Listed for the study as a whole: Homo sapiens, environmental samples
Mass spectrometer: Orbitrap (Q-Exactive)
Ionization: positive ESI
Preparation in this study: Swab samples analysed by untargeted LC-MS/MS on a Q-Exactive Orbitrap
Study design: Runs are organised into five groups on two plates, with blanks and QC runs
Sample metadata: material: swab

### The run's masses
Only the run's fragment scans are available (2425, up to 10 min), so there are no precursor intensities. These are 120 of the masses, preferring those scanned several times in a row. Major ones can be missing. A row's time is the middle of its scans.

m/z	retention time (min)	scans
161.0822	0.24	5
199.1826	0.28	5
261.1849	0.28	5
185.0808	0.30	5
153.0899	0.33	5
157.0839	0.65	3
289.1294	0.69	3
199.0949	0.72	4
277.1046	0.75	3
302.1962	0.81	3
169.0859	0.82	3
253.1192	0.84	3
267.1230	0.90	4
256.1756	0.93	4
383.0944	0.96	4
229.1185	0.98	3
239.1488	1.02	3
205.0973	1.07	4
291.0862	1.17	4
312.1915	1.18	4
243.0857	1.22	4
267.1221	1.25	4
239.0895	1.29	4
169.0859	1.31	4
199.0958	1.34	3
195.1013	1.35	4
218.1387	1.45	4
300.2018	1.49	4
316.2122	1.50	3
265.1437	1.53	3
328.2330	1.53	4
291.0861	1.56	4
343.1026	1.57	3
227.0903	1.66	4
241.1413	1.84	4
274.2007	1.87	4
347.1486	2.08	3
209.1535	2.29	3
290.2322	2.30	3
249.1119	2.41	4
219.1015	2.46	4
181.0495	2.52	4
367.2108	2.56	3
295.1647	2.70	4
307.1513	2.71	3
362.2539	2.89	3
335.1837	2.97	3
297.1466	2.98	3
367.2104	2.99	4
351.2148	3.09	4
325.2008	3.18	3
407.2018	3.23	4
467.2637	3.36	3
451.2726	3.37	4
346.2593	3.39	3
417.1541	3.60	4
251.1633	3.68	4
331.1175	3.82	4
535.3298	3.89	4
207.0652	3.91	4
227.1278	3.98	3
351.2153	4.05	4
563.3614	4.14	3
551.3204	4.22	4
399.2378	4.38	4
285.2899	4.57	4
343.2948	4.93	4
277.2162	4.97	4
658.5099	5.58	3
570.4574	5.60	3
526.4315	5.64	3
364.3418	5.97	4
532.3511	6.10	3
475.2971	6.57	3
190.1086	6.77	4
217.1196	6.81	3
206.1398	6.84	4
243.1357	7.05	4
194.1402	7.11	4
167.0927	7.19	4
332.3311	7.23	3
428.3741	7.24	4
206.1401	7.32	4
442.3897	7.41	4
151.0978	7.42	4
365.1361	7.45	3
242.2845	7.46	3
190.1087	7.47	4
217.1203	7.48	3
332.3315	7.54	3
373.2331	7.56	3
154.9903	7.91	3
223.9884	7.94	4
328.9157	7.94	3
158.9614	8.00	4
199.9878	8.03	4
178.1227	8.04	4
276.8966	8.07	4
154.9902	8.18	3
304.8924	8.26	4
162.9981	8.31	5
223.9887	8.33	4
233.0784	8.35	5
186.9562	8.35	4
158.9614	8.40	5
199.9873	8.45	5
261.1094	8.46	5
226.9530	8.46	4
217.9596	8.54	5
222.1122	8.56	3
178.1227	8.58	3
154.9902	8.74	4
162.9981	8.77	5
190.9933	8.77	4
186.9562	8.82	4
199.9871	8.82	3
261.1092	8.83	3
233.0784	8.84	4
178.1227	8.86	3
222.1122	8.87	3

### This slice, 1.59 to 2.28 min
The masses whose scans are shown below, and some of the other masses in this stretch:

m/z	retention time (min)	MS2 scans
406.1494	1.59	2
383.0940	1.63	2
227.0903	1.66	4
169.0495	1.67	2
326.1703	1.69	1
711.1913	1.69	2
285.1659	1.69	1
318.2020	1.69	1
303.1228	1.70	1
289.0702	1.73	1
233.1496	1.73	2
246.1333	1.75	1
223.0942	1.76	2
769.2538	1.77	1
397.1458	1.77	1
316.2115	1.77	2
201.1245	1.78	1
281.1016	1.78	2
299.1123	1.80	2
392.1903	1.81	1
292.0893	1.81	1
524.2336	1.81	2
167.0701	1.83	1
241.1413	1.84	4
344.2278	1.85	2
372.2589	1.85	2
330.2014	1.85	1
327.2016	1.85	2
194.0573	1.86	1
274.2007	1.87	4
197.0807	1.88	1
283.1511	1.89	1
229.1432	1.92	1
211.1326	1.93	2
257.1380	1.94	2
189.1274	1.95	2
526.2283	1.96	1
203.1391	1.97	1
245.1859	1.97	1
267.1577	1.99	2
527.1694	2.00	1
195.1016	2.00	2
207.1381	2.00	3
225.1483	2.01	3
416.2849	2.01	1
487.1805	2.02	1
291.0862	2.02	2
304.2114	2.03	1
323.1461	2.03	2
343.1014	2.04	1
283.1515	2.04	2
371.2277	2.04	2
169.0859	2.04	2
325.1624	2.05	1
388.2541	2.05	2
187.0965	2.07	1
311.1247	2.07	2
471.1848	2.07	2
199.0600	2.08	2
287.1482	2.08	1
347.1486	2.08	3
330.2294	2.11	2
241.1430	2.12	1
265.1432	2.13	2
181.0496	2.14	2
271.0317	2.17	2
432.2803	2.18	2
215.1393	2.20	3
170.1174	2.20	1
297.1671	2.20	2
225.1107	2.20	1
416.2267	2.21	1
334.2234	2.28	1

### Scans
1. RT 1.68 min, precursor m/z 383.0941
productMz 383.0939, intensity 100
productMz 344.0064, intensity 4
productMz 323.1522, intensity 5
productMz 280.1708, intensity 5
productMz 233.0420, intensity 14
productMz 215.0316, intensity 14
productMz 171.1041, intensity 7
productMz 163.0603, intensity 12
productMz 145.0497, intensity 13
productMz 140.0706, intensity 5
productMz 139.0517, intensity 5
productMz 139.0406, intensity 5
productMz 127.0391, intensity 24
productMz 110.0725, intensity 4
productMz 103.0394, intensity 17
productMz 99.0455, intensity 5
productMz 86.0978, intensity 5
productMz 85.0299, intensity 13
By mass alone: 163.0603 C6H11O5+, 145.0497 C6H9O4+, 140.0706 C7H10NO2+, 127.0391 C6H7O3+, 103.0394 C4H7O3+. Possible markers: 163.0603 (hexose oxonium).

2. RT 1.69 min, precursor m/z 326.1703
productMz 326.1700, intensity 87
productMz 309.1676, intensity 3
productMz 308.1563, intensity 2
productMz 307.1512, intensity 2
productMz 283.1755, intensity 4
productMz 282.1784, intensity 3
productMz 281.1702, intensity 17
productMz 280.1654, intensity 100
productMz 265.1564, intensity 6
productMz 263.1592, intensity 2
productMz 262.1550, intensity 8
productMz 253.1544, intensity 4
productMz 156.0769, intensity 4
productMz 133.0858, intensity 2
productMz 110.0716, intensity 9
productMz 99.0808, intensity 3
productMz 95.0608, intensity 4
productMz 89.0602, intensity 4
Mass differences fit CH2O2 to 280.1654. C15H24N3O5+; most likely C15H23N3O5 as [M+H]+. No structure assigned. Class: Carboxylic acids and derivatives.
Ranked candidates for C15H23N3O5 [M+H]+:
- O=C(O)CCCCCCCC(=O)NC(Cc1cnc[nH]1)C(=O)O (in silico): 0.20
- none of these: 0.80

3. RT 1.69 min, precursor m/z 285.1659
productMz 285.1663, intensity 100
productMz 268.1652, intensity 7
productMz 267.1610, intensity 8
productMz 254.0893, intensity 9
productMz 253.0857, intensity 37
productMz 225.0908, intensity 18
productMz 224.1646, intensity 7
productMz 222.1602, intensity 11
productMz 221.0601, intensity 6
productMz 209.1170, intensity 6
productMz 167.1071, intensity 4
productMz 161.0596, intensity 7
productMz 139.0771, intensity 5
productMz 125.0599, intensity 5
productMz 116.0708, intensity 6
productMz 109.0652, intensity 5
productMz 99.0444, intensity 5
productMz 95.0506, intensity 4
No annotation.

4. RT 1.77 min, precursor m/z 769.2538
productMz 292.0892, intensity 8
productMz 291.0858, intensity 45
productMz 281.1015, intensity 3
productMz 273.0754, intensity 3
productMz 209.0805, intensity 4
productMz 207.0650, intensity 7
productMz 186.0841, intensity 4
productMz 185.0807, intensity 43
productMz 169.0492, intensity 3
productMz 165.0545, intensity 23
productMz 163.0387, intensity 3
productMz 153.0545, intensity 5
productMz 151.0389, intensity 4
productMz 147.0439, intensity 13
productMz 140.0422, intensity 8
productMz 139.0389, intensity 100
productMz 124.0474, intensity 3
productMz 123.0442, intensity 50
Ion formula probably C35H45O19+.

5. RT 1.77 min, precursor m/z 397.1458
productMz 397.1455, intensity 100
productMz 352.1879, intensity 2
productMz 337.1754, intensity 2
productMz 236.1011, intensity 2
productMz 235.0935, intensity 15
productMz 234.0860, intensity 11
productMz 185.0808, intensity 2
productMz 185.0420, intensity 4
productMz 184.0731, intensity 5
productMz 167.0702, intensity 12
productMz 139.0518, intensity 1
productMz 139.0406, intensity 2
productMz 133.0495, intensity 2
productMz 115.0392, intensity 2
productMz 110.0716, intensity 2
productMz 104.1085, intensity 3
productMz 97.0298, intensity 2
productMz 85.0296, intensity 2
Mass differences fit C6H10O5 to 235.0935. By mass alone: 115.0392 C5H7O3+.

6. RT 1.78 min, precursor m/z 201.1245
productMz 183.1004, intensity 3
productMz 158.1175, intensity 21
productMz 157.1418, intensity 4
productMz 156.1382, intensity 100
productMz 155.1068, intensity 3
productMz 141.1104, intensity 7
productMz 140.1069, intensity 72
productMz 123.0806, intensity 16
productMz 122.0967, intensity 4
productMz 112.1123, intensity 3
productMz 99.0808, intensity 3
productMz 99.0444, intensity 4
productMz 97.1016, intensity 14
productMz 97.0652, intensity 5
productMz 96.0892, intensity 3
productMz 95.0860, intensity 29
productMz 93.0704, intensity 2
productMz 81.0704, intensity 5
By mass alone: 158.1175 C8H16NO2+, 140.1069 C8H14NO+, 97.1016 C7H13+, 97.0652 C6H9O+, 95.0860 C7H11+.

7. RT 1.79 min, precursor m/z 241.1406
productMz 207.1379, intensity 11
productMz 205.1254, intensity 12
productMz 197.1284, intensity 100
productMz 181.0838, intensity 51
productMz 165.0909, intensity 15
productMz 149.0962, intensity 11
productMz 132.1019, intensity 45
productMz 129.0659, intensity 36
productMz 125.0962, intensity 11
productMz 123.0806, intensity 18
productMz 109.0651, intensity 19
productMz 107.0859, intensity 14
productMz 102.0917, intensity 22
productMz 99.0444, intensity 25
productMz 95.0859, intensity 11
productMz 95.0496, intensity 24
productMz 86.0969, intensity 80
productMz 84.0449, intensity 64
By mass alone: 132.1019 C6H14NO2+, 102.0917 C5H12NO+.

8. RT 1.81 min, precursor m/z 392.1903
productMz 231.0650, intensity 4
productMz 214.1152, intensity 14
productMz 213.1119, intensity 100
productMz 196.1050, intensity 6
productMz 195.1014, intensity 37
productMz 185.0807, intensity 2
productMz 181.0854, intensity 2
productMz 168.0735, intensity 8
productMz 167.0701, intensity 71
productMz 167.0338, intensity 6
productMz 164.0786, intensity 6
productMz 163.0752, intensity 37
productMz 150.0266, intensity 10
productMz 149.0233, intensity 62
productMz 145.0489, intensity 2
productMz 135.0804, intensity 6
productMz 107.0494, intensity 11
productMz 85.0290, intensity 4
Tentatively Dihydrosyringin, COc1cc(CCCO)cc(OC)c1OC1OC(CO)C(O)C(O)C1O or a related isomer (C17H26O9, [M+NH4]+). Class: Organooxygen compounds.

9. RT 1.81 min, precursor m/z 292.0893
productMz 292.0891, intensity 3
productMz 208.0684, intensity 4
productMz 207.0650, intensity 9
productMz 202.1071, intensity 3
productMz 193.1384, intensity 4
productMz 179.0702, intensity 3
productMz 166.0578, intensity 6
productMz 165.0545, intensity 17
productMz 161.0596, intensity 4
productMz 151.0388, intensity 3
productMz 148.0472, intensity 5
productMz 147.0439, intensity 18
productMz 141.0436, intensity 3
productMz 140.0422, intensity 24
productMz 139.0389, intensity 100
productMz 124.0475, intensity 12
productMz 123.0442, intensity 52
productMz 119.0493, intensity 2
C15H15O6+; most likely C15H14O6 as [M+H]+. No structure assigned. The selected precursor is its M+1 isotope peak.

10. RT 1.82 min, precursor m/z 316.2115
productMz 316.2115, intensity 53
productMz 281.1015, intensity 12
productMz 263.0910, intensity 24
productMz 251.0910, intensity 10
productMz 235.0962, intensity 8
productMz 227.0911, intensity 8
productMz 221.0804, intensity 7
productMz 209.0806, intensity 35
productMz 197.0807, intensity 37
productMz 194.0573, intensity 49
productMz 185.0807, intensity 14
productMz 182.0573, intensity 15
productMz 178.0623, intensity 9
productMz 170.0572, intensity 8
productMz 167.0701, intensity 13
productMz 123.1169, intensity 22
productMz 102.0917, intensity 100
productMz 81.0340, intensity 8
Ion formula probably C16H30NO5+. This scan alone may not settle the call.

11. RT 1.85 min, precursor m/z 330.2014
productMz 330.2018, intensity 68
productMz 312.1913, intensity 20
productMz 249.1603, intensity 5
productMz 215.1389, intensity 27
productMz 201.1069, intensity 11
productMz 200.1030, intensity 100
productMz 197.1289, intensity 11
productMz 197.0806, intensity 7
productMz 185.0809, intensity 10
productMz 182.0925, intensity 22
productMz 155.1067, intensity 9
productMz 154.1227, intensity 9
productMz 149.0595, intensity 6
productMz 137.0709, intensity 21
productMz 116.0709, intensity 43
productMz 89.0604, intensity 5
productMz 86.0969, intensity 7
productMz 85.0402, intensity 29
Mass differences fit H2O to 312.1913. Ion formula probably C15H28N3O5+. This scan alone may not settle the call.

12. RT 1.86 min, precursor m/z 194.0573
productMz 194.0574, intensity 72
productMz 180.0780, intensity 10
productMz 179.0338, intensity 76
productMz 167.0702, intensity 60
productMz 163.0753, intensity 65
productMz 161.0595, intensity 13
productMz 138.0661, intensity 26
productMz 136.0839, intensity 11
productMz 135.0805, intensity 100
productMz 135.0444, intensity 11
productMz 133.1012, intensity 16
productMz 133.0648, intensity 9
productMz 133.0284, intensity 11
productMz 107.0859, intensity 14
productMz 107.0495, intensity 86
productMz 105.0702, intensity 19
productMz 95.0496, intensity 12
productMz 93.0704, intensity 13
By mass alone: 138.0661 C6H8N3O+, 95.0496 C6H7O+.

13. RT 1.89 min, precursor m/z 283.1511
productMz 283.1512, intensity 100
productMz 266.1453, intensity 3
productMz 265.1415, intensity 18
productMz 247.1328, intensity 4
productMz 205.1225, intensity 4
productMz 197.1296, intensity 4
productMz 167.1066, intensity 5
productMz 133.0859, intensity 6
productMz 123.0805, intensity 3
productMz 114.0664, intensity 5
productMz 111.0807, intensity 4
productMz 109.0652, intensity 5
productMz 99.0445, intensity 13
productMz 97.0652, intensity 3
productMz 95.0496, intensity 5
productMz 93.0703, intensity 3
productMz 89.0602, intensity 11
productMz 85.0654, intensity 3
Mass differences fit H2O to 265.1415. By mass alone: 133.0859 C6H13O3+, 114.0664 C4H8N3O+, 111.0807 C7H11O+, 99.0445 C5H7O2+, 89.0602 C4H9O2+. Possible markers: 133.0859 (polyethylene glycol unit), 89.0602 (polyethylene glycol unit). Candidate ion formulas, none certain: C11H19N6O3+, score 0.25.

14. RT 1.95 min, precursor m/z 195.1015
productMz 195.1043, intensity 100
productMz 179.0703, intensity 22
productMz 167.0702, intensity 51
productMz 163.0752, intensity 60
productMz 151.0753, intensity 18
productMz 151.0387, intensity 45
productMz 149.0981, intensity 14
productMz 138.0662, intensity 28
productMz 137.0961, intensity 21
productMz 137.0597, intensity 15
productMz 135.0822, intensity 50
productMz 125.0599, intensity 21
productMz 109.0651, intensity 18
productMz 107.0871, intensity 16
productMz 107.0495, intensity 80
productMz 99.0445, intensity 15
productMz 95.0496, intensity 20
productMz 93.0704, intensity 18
Mass differences fit C2H4 to 167.0702, CH4O to 163.0752. By mass alone: 137.0961 C9H13O+, 125.0599 C7H9O2+, 107.0495 C7H7O+, 95.0496 C6H7O+. Candidate ion formulas, none certain: C11H15O3+, score 0.90.

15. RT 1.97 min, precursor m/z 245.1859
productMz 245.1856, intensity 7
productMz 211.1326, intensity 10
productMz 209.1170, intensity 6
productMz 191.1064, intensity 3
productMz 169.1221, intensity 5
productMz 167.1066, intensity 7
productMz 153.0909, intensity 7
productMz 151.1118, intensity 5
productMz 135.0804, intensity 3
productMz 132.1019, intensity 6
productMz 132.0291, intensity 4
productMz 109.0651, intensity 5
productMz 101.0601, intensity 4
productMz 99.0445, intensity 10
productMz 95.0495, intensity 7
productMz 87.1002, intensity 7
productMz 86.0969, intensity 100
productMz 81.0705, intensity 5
C12H25N2O3+; most likely C12H24N2O3 as [M+H]+. No structure assigned. Class: Carboxylic acids and derivatives.
Ranked candidates for C12H24N2O3 [M+H]+:
- H-Leu-Ile-OH, CCC(C)C(NC(=O)C(N)CC(C)C)C(=O)O: 0.06
- Leucylleucine, CC(C)CC(N)C(=O)NC(CC(C)C)C(=O)O: 0.05
- none of these: 0.89

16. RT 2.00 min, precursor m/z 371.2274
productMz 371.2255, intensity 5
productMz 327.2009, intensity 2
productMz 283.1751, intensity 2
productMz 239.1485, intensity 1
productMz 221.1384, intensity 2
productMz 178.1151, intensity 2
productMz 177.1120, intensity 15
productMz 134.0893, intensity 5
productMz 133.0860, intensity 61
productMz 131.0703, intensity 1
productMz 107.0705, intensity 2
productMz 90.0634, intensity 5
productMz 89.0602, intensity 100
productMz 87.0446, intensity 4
[M+H]+ of C16H34O9: Octaethylene glycol, OCCOCCOCCOCCOCCOCCOCCOCCO. Class: Organooxygen compounds.
Ranked candidates for C16H34O9 [M+H]+:
- Octaethylene glycol, OCCOCCOCCOCCOCCOCCOCCOCCO: 0.92
- none of these: 0.08

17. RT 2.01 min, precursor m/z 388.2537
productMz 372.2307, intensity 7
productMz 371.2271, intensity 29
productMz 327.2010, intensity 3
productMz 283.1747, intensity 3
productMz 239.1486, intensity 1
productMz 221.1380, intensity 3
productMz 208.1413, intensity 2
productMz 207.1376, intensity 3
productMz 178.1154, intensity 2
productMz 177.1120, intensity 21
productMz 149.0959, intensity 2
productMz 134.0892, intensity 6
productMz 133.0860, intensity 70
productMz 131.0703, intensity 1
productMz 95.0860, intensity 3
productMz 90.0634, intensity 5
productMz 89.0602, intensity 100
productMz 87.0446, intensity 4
Elutes with scan 16, and the two masses fit one molecule, C16H34O9, as [M+H]+ there and [M+NH4]+ here. Mass differences fit NH3 to 371.2271. [M+NH4]+ of C16H34O9, probably Octaethylene glycol, OCCOCCOCCOCCOCCOCCOCCOCCO. Class: Organooxygen compounds.
Ranked candidates for C16H34O9 [M+NH4]+:
- Octaethylene glycol, OCCOCCOCCOCCOCCOCCOCCOCCO: 0.90
- none of these: 0.10

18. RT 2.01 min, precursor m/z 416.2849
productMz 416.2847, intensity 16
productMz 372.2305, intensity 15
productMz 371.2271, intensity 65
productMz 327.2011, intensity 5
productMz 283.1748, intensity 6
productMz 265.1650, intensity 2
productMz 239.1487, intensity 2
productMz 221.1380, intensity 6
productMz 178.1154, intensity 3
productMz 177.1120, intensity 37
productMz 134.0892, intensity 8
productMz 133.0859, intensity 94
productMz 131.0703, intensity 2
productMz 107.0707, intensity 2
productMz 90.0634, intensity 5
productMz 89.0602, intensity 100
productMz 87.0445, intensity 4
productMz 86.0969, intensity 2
Mass differences fit C2H7N to 371.2271. C18H42NO9+; most likely C18H38O9 as [M+NH4]+. No structure assigned. Class: Organooxygen compounds.
Ranked candidates for C18H38O9 [M+NH4]+:
- 3,6,9,12,15,18,21,24-octaoxahexacosan-1-ol, CCOCCOCCOCCOCCOCCOCCOCCOCCO: 0.41
- none of these: 0.59

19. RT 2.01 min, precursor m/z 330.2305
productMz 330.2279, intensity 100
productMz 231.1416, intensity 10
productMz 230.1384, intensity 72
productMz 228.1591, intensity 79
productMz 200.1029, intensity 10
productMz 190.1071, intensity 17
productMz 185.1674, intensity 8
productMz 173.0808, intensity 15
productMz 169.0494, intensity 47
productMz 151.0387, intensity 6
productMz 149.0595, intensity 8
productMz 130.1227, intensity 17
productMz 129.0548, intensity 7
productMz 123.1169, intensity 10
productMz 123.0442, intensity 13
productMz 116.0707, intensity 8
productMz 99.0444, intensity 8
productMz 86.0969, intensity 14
By mass alone: 130.1227 C7H16NO+, 123.1169 C9H15+, 123.0442 C7H7O2+, 116.0707 C5H10NO2+, 86.0969 C5H12N+. Possible markers: 86.0969 (leucine or isoleucine immonium).

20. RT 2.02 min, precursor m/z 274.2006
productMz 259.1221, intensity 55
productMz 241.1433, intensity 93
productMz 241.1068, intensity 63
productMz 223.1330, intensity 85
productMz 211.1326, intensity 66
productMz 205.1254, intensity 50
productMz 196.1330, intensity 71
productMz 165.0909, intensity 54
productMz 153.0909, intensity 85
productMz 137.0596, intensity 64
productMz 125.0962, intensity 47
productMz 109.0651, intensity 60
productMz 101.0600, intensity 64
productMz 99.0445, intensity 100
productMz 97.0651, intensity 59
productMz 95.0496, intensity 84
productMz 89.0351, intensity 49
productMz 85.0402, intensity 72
Ion formula probably C14H28NO4+. This scan alone may not settle the call.

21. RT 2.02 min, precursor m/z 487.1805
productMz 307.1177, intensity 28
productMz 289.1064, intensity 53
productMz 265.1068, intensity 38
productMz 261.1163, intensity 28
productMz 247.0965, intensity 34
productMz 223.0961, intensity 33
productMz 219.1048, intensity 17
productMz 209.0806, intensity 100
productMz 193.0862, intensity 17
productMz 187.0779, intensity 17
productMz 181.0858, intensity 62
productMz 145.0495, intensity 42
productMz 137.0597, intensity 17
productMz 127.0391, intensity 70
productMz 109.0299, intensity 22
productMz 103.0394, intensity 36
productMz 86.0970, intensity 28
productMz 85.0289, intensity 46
Mass differences fit C6H12O6 to 307.1177. By mass alone: 127.0391 C6H7O3+, 103.0394 C4H7O3+, 86.0970 C5H12N+, 85.0289 C4H5O2+.

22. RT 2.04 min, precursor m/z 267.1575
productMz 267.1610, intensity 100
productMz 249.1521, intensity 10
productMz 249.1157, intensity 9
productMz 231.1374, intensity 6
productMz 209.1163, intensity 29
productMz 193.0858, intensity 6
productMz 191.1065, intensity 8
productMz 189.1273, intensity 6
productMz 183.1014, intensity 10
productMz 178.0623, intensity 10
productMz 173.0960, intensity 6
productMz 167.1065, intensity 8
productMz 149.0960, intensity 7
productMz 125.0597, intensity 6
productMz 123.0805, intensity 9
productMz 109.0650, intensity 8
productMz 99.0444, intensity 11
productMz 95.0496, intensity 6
Mass differences fit 2 H2O to 231.1374. By mass alone: 149.0960 C10H13O+, 125.0597 C7H9O2+, 109.0650 C7H9O+, 99.0444 C5H7O2+.

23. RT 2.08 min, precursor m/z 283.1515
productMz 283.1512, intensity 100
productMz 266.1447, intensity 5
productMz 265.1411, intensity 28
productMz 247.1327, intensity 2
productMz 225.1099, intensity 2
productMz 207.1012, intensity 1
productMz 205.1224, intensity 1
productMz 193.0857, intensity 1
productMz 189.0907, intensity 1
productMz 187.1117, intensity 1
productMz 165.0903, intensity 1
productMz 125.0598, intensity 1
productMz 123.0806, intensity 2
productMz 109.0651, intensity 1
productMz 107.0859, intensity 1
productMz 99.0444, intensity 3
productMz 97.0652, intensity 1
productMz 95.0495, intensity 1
Mass differences fit H2O to 265.1411. C13H24NaO5+; most likely C13H24O5 as [M+Na]+. No structure assigned.

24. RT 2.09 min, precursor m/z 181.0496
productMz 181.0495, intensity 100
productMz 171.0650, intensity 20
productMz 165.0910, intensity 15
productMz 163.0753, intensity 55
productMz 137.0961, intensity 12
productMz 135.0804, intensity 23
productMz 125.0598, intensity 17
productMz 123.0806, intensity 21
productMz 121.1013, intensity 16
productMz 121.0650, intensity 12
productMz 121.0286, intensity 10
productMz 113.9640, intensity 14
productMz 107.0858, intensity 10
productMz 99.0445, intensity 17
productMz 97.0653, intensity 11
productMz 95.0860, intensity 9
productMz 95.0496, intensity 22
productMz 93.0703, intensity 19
Mass differences fit C2H4O2 to 121.0286, C3H2O3 to 95.0496. Ion formula C9H9O4+; adduct and structure open.

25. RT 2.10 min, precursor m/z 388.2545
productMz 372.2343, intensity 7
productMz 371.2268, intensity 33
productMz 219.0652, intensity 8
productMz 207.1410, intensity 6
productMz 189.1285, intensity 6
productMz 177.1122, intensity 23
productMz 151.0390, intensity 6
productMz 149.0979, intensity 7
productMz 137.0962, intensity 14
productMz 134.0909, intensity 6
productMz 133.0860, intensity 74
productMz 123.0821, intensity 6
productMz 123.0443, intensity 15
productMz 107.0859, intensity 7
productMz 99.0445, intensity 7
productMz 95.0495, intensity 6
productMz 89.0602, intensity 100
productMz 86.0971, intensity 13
Elutes with scan 16, and together they fit one molecule, C16H34O9, as [M+H]+ there and [M+NH4]+ here. [M+NH4]+ of C16H34O9, probably Octaethylene glycol, OCCOCCOCCOCCOCCOCCOCCOCCO.
Ranked candidates for C16H34O9 [M+NH4]+:
- Octaethylene glycol, OCCOCCOCCOCCOCCOCCOCCOCCO: 0.83
- none of these: 0.17

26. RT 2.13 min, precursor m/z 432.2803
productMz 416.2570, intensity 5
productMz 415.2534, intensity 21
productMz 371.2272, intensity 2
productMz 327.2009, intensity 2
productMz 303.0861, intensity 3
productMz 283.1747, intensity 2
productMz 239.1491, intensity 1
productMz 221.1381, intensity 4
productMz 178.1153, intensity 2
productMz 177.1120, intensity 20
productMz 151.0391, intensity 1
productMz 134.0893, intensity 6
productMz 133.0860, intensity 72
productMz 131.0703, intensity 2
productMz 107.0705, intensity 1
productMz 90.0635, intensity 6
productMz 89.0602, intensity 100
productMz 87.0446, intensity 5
Mass differences fit NH3 to 415.2534. [M+NH4]+ of C18H38O10, probably Nonaethylene glycol, OCCOCCOCCOCCOCCOCCOCCOCCOCCO. Class: Organooxygen compounds.
Ranked candidates for C18H38O10 [M+NH4]+:
- Nonaethylene glycol, OCCOCCOCCOCCOCCOCCOCCOCCOCCO: 0.88
- none of these: 0.12

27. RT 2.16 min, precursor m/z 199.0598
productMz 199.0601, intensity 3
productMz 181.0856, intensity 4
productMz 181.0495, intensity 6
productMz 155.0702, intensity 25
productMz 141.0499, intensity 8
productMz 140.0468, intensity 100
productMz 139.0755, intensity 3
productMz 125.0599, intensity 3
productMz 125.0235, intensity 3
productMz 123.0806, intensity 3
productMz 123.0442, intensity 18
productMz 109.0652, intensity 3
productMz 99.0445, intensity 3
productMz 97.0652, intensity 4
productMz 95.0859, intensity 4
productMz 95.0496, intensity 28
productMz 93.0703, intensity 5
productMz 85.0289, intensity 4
[M+H]+ of C9H10O5. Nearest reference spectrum Syringic acid, COc1cc(C(=O)O)cc(OC)c1O; the fit is partial, so an isomer is as likely. (Benzene and substituted derivatives)

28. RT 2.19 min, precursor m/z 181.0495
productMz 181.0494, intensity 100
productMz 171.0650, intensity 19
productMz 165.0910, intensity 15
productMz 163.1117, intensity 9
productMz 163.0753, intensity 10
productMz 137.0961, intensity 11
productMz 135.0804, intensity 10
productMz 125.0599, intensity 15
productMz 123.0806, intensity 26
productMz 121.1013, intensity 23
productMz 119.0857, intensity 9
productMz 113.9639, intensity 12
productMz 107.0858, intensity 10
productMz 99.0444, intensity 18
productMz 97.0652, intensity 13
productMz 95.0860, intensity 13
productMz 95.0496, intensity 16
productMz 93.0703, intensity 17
Elutes with scan 27, and together they fit one molecule, C9H10O5, as [M+H]+ there and [M+H-H2O]+ here. So this ion is probably C9H9O4+.

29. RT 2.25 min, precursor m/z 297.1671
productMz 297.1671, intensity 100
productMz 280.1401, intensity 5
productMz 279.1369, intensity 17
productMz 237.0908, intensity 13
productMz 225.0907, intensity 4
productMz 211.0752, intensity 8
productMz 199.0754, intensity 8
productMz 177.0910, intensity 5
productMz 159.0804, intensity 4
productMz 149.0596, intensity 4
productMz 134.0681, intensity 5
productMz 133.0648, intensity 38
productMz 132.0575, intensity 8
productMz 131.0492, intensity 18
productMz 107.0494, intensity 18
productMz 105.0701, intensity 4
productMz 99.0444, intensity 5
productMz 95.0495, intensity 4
By mass alone: 105.0701 C8H9+, 99.0444 C5H7O2+, 95.0495 C6H7O+.

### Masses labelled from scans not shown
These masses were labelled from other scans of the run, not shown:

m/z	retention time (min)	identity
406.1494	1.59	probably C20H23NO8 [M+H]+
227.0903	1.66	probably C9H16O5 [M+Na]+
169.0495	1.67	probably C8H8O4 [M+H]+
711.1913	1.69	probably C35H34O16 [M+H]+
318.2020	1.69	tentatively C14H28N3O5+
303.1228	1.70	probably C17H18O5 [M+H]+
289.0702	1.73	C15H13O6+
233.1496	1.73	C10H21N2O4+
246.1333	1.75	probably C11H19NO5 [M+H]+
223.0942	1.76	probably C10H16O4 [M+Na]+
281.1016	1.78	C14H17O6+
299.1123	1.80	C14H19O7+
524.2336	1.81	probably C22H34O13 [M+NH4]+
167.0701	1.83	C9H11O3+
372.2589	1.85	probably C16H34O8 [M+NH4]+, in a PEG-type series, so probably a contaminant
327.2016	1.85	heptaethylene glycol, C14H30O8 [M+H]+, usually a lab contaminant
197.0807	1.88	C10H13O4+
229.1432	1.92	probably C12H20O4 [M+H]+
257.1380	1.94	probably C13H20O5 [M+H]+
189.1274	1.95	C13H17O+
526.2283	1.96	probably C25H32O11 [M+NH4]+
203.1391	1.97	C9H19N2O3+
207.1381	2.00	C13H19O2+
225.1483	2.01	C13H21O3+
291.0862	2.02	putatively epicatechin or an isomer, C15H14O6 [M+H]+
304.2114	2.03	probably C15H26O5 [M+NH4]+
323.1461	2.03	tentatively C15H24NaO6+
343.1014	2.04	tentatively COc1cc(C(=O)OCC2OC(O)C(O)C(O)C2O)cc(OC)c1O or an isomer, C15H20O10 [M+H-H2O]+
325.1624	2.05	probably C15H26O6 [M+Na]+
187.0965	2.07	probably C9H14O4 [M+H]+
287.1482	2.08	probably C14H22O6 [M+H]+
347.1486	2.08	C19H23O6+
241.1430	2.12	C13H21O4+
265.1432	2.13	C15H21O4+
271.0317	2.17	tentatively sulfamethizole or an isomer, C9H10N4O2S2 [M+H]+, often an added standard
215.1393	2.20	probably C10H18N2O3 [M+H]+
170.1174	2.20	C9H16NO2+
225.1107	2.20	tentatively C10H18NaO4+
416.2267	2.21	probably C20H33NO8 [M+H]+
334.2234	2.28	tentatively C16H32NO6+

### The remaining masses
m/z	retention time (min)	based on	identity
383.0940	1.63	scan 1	unlabelled
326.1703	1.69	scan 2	probably C15H23N3O5 [M+H]+
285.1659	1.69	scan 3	unlabelled
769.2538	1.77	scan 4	tentatively C35H45O19+
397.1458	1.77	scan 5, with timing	probably [M+Na]+ of the molecule that gives 392.1903 (tentatively Dihydrosyringin or an isomer)
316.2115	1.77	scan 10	tentatively C16H30NO5+
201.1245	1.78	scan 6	unlabelled
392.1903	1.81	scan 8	tentatively Dihydrosyringin or an isomer, C17H26O9 [M+NH4]+
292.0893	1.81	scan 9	perhaps an isotope peak of C15H15O6+
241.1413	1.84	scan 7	unlabelled
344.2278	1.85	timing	probably [M+NH4]+ of the molecule that gives 327.2016 (heptaethylene glycol), usually a lab contaminant
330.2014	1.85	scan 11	tentatively C15H28N3O5+
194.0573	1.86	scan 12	unlabelled
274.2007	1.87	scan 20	tentatively C14H28NO4+
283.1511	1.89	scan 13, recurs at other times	unlabelled (perhaps background, or a peak's tail)
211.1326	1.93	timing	probably [M+H-H2O]+ of the molecule that gives 229.1432 (C12H20O4)
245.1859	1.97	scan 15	probably C12H24N2O3 [M+H]+
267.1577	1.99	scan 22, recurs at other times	unlabelled (perhaps background, or a peak's tail)
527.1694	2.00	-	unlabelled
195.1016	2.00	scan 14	unlabelled
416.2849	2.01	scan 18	probably C18H38O9 [M+NH4]+, in a PEG-type series, so probably a contaminant
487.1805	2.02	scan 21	unlabelled
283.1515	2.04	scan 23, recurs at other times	probably C13H24O5 [M+Na]+ (perhaps background, or a peak's tail)
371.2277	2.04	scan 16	Octaethylene glycol, C16H34O9 [M+H]+, usually a lab contaminant
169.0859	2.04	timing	probably [M+H-H2O]+ of the molecule that gives 187.0965 (C9H14O4)
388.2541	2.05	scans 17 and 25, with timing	probably [M+NH4]+ of the molecule that gives 371.2277 (Octaethylene glycol), usually a lab contaminant
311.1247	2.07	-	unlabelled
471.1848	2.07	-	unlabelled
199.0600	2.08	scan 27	tentatively Syringic acid or an isomer, C9H10O5 [M+H]+
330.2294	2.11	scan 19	unlabelled
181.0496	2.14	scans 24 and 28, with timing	probably [M+H-H2O]+ of the molecule that gives 199.0600 (tentatively Syringic acid or an isomer)
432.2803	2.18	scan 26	likely Nonaethylene glycol, C18H38O10 [M+NH4]+, usually a lab contaminant
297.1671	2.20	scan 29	unlabelled

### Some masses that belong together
- At 1.81 min, 2 masses probably come from one molecule, tentatively Dihydrosyringin or an isomer (C17H26O9): 392.1903 [M+NH4]+ and 397.1458 [M+Na]+.
- At 1.85 min, 2 masses probably come from one molecule, heptaethylene glycol (C14H30O8), usually a lab contaminant: 327.2016 [M+H]+ and 344.2278 [M+NH4]+.
- At 1.92 min, 2 masses probably come from one molecule, C12H20O4: 229.1432 [M+H]+ and 211.1326 [M+H-H2O]+.
- At 2.04 min, 2 masses probably come from one molecule, Octaethylene glycol (C16H34O9), usually a lab contaminant: 371.2277 [M+H]+ and 388.2541 [M+NH4]+.
- At 2.07 min, 2 masses probably come from one molecule, C9H14O4: 187.0965 [M+H]+ and 169.0859 [M+H-H2O]+.
- At 2.08 min, 2 masses probably come from one molecule, tentatively Syringic acid or an isomer (C9H10O5): 199.0600 [M+H]+ and 181.0496 [M+H-H2O]+.